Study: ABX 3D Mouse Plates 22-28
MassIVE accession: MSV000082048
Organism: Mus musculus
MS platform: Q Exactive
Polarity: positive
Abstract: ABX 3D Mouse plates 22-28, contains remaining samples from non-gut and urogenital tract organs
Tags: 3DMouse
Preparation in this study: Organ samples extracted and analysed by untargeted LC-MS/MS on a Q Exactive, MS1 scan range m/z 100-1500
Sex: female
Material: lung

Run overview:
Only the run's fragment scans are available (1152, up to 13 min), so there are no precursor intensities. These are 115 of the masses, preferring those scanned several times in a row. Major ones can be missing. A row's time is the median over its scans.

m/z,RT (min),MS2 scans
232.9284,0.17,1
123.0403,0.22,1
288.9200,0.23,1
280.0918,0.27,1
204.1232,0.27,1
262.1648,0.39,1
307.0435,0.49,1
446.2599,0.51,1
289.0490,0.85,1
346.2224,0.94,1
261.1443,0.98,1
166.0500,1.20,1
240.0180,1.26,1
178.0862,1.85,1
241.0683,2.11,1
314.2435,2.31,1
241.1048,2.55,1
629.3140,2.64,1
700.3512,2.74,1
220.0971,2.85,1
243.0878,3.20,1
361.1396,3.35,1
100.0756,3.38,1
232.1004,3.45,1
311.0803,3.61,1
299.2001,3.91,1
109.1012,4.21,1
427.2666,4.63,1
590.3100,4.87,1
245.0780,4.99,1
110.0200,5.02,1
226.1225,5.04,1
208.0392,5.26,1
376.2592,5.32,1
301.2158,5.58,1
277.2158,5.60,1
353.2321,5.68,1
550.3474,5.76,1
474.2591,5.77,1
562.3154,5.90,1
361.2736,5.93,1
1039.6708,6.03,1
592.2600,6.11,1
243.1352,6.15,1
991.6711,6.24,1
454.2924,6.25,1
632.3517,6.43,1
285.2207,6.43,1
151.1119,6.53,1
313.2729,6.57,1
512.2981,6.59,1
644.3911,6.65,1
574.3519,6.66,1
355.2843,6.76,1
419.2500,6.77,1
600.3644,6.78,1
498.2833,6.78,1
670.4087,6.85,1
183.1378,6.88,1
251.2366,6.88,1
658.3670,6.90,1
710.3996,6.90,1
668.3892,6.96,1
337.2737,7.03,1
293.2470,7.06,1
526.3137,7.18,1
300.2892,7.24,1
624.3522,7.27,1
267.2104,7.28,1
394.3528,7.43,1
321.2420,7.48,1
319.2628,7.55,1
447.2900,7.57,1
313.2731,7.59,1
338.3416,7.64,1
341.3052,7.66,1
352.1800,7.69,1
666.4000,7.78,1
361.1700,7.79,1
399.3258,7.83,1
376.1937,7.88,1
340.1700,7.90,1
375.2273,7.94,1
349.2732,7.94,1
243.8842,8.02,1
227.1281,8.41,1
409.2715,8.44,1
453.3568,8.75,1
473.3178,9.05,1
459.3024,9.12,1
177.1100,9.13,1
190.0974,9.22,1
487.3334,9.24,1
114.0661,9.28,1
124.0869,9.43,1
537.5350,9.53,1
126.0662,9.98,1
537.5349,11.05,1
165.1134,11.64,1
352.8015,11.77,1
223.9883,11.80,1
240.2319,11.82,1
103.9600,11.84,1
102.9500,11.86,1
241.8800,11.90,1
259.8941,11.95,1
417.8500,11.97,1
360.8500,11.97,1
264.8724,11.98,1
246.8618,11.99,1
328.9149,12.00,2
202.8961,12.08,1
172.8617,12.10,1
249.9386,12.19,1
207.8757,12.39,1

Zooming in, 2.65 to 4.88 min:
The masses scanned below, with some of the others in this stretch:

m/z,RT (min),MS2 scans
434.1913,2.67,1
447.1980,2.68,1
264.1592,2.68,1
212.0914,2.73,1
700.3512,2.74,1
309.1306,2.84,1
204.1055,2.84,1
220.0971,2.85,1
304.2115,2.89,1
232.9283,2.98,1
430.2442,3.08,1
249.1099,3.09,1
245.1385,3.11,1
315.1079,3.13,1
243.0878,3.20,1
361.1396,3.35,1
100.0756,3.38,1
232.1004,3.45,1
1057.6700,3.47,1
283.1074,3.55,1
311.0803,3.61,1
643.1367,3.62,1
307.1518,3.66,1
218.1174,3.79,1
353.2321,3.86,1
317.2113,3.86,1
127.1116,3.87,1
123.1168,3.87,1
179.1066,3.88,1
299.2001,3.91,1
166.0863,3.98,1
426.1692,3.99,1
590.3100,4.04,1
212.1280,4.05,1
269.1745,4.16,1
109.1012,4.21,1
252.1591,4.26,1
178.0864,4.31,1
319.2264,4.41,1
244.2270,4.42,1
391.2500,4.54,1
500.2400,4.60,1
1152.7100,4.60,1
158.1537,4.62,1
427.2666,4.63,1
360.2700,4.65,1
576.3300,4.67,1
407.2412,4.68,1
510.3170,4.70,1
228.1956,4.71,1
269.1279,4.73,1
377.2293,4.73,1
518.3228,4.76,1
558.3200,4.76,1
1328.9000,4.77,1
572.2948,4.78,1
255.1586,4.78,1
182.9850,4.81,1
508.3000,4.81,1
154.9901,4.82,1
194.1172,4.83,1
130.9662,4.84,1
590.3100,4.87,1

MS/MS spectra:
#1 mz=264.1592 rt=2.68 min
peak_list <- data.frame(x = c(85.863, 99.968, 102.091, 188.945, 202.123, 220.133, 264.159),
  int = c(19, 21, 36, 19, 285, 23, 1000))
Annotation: Ion formula C15H22NO3+; adduct and structure open.
Peaks:
264.159: C15H22NO3+ precursor
220.133: C13H18NO2+ (loss of C2H4O)
202.123: C13H16NO+ (loss of C2H6O2)
102.091: C5H12NO+

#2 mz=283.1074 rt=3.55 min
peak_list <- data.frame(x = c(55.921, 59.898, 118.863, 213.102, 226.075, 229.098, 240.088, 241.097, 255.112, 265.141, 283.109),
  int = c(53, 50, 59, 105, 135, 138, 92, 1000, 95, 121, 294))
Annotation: Best ion formula, uncertain: C16H15N2O3+. This ion alone may not settle the call.
Peaks:
283.109: C16H15N2O3+ precursor
255.112: C15H15N2O2+ (loss of CO)
241.097: C14H13N2O2+ (loss of C2H2O)
229.098: C13H13N2O2+ (loss of C3H2O)
226.075: C13H10N2O2+•
213.102: C13H13N2O+ (loss of C3H2O2)

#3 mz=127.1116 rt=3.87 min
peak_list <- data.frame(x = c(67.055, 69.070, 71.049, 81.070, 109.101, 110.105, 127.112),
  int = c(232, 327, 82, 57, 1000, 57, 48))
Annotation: Ion formula C8H15O+; adduct and structure open.
Chance of each structure for C8H14O [M+H]+:
0.32 sulcatone, CC(=O)CCC=C(C)C
0.05 5-Octen-2-one, CCC=CCCC(C)=O
0.05 5-Methyl-5-hepten-2-one, CC=C(C)CCC(C)=O
0.58 none of these
Peaks:
127.112: C8H15O+ precursor
109.101: C8H13+ (loss of H2O)
81.070: C6H9+ (loss of C2H6O)
71.049: C4H7O+ (loss of C4H8)
69.070: C5H9+ (loss of C3H6O)
67.055: C5H7+ (loss of C3H8O)

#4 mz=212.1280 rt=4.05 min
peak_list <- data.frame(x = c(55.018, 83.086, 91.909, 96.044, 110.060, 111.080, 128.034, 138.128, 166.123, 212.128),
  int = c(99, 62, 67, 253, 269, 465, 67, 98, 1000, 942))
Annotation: Ion formula C11H18NO3+; adduct and structure open.
Peaks:
212.128: C11H18NO3+ precursor
166.123: C10H16NO+ (loss of CH2O2)
138.128: C9H16N+ (loss of C2H2O3)
128.034: C5H6NO3+ (loss of C6H12)
111.080: C7H11O+
110.060: C6H8NO+
96.044: C5H6NO+
83.086: C6H11+
55.018: C3H3O+

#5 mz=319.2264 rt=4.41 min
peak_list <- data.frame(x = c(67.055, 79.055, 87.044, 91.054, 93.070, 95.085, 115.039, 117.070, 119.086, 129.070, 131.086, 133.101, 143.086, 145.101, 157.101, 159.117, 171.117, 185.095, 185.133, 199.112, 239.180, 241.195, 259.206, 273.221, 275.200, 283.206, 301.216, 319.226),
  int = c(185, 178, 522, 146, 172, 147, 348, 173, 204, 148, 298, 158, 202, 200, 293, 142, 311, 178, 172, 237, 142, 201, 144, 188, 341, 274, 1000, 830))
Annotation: Neutral formula C20H32O4 ([M+H-H2O]+); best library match PGB1, SMILES CCCCCC(O)C=CC1=C(CCCCCCC(=O)O)C(=O)CC1.
Peaks:
319.226: C20H31O3+ precursor
301.216: C20H29O2+ (loss of H2O)
283.206: C20H27O+ (loss of 2 H2O)
275.200: C18H27O2+ (loss of C2H4O)
273.221: C19H29O+ (loss of CH2O2)
259.206: C18H27O+ (loss of C2H4O2)
241.195: C18H25+ (loss of C2H6O3)
239.180: C18H23+
185.133: C14H17+
171.117: C13H15+
159.117: C12H15+
157.101: C12H13+
145.101: C11H13+
143.086: C11H11+
133.101: C10H13+
131.086: C10H11+
129.070: C10H9+
119.086: C9H11+
117.070: C9H9+
115.039: C5H7O3+
95.085: C7H11+
93.070: C7H9+
91.054: C7H7+
87.044: C4H7O2+ (*CCCC(=O)O)
79.055: C6H7+
67.055: C5H7+

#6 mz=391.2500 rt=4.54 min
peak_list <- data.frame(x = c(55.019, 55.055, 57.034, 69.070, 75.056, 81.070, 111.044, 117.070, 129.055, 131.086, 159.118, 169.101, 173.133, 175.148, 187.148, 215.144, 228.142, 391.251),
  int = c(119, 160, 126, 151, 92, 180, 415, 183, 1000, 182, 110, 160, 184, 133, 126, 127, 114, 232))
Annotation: Low-mass fragments fit 173.133 C13H17+, 169.101 C13H13+, 131.086 C10H11+, 129.055 C6H9O3+, 117.070 C9H9+, 111.044 C6H7O2+, 81.070 C6H9+, 75.056 C2H7N2O+, 69.070 C5H9+, 57.034 C3H5O+, 55.055 C4H7+. Formula: undetermined. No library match.

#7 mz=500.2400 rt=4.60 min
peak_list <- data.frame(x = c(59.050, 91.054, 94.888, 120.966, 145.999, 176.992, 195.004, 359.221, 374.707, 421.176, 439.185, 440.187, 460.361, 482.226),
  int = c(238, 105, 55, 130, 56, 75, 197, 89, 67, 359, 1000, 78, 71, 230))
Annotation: Low-mass fragments fit 91.054 C7H7+, 59.050 C3H7O+. Candidate ion formulas, none certain: C26H34N3O7+, score 0.11. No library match.

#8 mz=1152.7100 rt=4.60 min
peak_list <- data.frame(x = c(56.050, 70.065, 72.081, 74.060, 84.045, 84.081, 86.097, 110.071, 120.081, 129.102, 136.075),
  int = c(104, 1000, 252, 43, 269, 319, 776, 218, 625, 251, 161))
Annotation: Low-mass fragments fit 129.102 C6H13N2O+, 120.081 C8H10N+, 110.071 C5H8N3+, 86.097 C5H12N+, 84.081 C5H10N+, 84.045 C4H6NO+, 72.081 C4H10N+, 70.065 C4H8N+, 56.050 C3H6N+. Often a marker: 120.081 (phenylalanine immonium), 110.071 (histidine immonium), 86.097 (leucine or isoleucine immonium); isomers are possible. Formula: undetermined. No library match.

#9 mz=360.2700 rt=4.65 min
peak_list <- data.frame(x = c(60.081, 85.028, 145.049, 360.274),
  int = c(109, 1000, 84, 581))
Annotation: Low-mass fragments fit 85.028 C4H5O2+, 60.081 C3H10N+. Often a marker: 85.028 (the acylcarnitine marker); isomers are possible. Formula: undetermined. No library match.

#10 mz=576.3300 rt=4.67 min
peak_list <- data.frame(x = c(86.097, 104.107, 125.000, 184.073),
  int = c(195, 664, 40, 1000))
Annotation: Ion C28H51NO9P+, likely [M+H]+ of C28H50NO9P; structure open.
Peaks:
184.073: C5H15NO4P+
125.000: C2H6O4P+
104.107: C5H14NO+
86.097: C5H12N+

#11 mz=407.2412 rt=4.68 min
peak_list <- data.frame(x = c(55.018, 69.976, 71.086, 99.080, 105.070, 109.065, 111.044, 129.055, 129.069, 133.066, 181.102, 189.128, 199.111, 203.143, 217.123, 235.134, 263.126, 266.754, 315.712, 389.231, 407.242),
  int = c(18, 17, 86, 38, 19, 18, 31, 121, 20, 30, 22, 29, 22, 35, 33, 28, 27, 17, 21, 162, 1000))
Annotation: Mass differences fit H2O to 389.231. Low-mass fragments fit 129.055 C6H9O3+, 111.044 C6H7O2+, 109.065 C7H9O+, 105.070 C8H9+, 99.080 C6H11O+, 71.086 C5H11+, 55.018 C3H3O+. Formula: undetermined. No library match.

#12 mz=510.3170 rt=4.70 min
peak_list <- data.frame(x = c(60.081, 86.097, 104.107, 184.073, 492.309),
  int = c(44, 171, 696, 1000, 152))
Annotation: Tentatively the lipid LPC 16:1;O (C24H48NO8P, [M+H]+).
Peaks:
492.309: C24H47NO7P+ (loss of H2O)
184.073: C5H15NO4P+
104.107: C5H14NO+
86.097: C5H12N+
60.081: C3H10N+

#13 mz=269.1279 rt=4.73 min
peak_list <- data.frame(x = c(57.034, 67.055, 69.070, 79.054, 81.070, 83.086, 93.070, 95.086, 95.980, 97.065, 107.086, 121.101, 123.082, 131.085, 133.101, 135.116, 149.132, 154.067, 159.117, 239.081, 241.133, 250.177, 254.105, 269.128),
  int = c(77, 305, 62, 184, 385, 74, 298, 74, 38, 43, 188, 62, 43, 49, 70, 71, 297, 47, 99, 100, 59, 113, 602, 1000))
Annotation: Ion C16H17N2O2+, likely [M+H]+ of C16H16N2O2; structure open. This scan alone may not settle the call.
Peaks:
269.128: C16H17N2O2+ precursor
254.105: C15H14N2O2+•
241.133: C15H17N2O+ (loss of CO)
239.081: C14H11N2O2+ (loss of C2H6)
159.117: C12H15+
133.101: C10H13+
131.085: C10H11+
121.101: C9H13+
107.086: C8H11+
97.065: C6H9O+
95.086: C7H11+
93.070: C7H9+
83.086: C6H11+
81.070: C6H9+
79.054: C6H7+
69.070: C5H9+
67.055: C5H7+
57.034: C3H5O+

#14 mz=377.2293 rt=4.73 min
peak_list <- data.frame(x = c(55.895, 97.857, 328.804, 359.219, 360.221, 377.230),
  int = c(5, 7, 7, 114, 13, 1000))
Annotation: Ion C20H34NaO5+, likely [M+Na]+ of C20H34O5; structure open.
Peaks:
377.230: C20H34NaO5+ precursor
359.219: C20H32NaO4+ (loss of H2O)

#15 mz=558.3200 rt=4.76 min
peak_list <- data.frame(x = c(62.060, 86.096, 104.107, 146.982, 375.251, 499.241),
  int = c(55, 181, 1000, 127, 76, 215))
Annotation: Best ion formula, uncertain: C28H49NO8P+. This ion alone may not settle the call.
Peaks:
104.107: C5H14NO+
86.096: C5H12N+
62.060: C2H8NO+

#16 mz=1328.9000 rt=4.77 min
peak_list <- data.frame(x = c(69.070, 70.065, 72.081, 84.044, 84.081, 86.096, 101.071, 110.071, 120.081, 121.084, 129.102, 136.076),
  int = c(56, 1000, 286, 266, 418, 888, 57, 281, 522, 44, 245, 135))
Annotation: Low-mass fragments fit 136.076 C8H10NO+, 129.102 C6H13N2O+, 120.081 C8H10N+, 110.071 C5H8N3+, 101.071 C4H9N2O+, 86.096 C5H12N+, 84.081 C5H10N+, 84.044 C4H6NO+, 72.081 C4H10N+, 70.065 C4H8N+, 69.070 C5H9+. Often a marker: 120.081 (phenylalanine immonium), 110.071 (histidine immonium), 84.081 (lysine or pipecolate immonium); isomers are possible. Formula: undetermined. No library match.

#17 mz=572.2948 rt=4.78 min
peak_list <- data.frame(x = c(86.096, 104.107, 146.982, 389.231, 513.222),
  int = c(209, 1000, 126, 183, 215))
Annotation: Best ion formula, uncertain: C26H48NNaO9P+.
Peaks:
513.222: C23H39NaO9P+ (loss of C3H9N)
146.982: C2H5NaO4P+
104.107: C5H14NO+
86.096: C5H12N+

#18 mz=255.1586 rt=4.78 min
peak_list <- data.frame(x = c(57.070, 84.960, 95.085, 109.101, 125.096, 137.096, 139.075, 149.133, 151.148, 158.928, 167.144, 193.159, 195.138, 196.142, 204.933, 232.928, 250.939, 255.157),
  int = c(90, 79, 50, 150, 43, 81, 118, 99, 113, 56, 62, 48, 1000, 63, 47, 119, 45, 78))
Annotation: Ion C14H23O4+, likely [M+H]+ of C14H22O4; structure open.
Peaks:
255.157: C14H23O4+ precursor
195.138: C12H19O2+ (loss of C2H4O2)
193.159: C13H21O+ (loss of CH2O3)
151.148: C11H19+
149.133: C11H17+
139.075: C8H11O2+
137.096: C9H13O+
125.096: C8H13O+
109.101: C8H13+
95.085: C7H11+
57.070: C4H9+

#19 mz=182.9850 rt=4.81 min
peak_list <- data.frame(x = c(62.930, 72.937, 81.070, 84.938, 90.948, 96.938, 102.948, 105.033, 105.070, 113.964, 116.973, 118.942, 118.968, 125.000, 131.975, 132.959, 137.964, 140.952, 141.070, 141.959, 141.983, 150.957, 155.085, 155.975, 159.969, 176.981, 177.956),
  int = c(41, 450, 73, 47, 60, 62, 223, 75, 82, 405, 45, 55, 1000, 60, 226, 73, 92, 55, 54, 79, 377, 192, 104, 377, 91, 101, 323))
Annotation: Likely inorganic or metal-containing ion.

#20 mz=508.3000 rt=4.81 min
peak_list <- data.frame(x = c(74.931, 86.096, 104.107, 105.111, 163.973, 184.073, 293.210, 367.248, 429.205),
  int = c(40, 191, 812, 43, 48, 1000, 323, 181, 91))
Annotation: Low-mass fragments fit 104.107 C5H14NO+, 86.096 C5H12N+. Often a marker: 104.107 (choline); isomers are possible. Formula: undetermined. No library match.

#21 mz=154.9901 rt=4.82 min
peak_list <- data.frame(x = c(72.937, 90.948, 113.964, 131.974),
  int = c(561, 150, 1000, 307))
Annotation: Likely inorganic or metal-containing ion.

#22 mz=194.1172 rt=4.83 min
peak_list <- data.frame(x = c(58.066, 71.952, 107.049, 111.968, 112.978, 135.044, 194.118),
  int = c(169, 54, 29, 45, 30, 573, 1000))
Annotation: Tentatively (4-carboxyphenyl)methyl-trimethylazanium, C[N+](C)(C)Cc1ccc(C(=O)O)cc1 (C11H16NO2, [M]+).
Chance of each structure for C11H16NO2 [M]+:
0.57 (4-carboxyphenyl)methyl-trimethylazanium, C[N+](C)(C)Cc1ccc(C(=O)O)cc1
0.06 (3-carboxyphenyl)methyl-trimethylazanium, C[N+](C)(C)Cc1cccc(C(=O)O)c1
0.37 none of these
Peaks:
194.118: C11H16NO2+ precursor
135.044: C8H7O2+ (loss of C3H9N)
107.049: C7H7O+ (loss of C4H9NO)
58.066: C3H8N+

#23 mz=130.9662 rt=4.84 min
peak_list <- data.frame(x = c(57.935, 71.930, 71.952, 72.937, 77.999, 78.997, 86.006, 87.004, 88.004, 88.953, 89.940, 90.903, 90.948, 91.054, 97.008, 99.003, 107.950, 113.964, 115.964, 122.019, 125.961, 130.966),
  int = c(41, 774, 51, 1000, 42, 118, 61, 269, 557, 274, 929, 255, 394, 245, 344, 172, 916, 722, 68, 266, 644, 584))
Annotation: Likely inorganic or metal-containing ion.

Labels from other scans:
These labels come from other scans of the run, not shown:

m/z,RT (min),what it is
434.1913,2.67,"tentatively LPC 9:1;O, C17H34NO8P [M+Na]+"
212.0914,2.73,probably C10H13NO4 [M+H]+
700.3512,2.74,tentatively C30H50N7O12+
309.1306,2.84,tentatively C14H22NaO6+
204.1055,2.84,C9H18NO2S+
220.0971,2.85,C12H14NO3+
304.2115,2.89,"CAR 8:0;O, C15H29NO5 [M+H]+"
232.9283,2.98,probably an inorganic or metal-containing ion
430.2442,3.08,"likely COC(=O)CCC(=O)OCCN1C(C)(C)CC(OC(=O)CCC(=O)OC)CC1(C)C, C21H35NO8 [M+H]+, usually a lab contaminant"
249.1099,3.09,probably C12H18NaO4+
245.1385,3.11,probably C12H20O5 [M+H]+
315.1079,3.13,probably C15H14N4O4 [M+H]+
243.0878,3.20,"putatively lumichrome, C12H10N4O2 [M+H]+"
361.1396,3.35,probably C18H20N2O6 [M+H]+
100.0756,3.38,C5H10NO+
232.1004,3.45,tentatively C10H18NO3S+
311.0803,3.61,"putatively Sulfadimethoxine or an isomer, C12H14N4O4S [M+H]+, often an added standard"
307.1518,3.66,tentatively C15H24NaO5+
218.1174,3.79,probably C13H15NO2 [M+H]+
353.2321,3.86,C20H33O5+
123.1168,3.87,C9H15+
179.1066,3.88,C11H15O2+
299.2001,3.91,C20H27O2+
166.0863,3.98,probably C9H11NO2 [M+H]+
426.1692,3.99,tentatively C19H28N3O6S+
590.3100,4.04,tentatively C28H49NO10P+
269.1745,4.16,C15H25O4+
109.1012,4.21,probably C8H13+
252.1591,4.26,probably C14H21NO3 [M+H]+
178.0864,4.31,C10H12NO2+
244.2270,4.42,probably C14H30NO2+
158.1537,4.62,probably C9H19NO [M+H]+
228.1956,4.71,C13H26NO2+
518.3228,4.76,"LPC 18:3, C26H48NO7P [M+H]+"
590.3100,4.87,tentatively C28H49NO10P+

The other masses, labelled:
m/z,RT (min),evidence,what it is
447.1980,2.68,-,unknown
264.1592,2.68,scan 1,C15H22NO3+
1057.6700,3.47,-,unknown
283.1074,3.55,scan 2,tentatively C16H15N2O3+
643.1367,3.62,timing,"probably [2M+Na]+ of the molecule that gives 311.0803 (putatively Sulfadimethoxine or an isomer), often an added standard"
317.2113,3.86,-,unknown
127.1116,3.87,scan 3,C8H15O+
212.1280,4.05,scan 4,C11H18NO3+
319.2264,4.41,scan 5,"putatively PGB1, C20H32O4 [M+H-H2O]+"
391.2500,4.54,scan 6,unknown
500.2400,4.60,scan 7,unknown
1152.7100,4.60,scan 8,unknown
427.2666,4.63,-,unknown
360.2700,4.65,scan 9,unknown
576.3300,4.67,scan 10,probably C28H50NO9P [M+H]+
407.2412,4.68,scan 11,unknown
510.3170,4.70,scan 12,"tentatively LPC 16:1;O, C24H48NO8P [M+H]+"
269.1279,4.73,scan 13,probably C16H16N2O2 [M+H]+
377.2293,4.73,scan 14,probably C20H34O5 [M+Na]+
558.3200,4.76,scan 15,tentatively C28H49NO8P+
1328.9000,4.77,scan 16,unknown
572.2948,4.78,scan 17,tentatively C26H48NNaO9P+
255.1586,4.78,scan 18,probably C14H22O4 [M+H]+
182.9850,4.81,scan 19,probably an inorganic or metal-containing ion
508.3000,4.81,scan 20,unknown
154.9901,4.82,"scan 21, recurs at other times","probably an inorganic or metal-containing ion (perhaps background, or a peak's tail)"
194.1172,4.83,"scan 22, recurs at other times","tentatively (4-carboxyphenyl)methyl-trimethylazanium, C11H16NO2 [M]+, usually a lab contaminant (perhaps background, or a peak's tail)"
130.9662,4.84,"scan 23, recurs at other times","probably an inorganic or metal-containing ion (perhaps background, or a peak's tail)"

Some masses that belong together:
- At 3.61 min, 2 masses probably come from one molecule, putatively Sulfadimethoxine or an isomer (C12H14N4O4S), often an added standard: 311.0803 [M+H]+ and 643.1367 [2M+Na]+.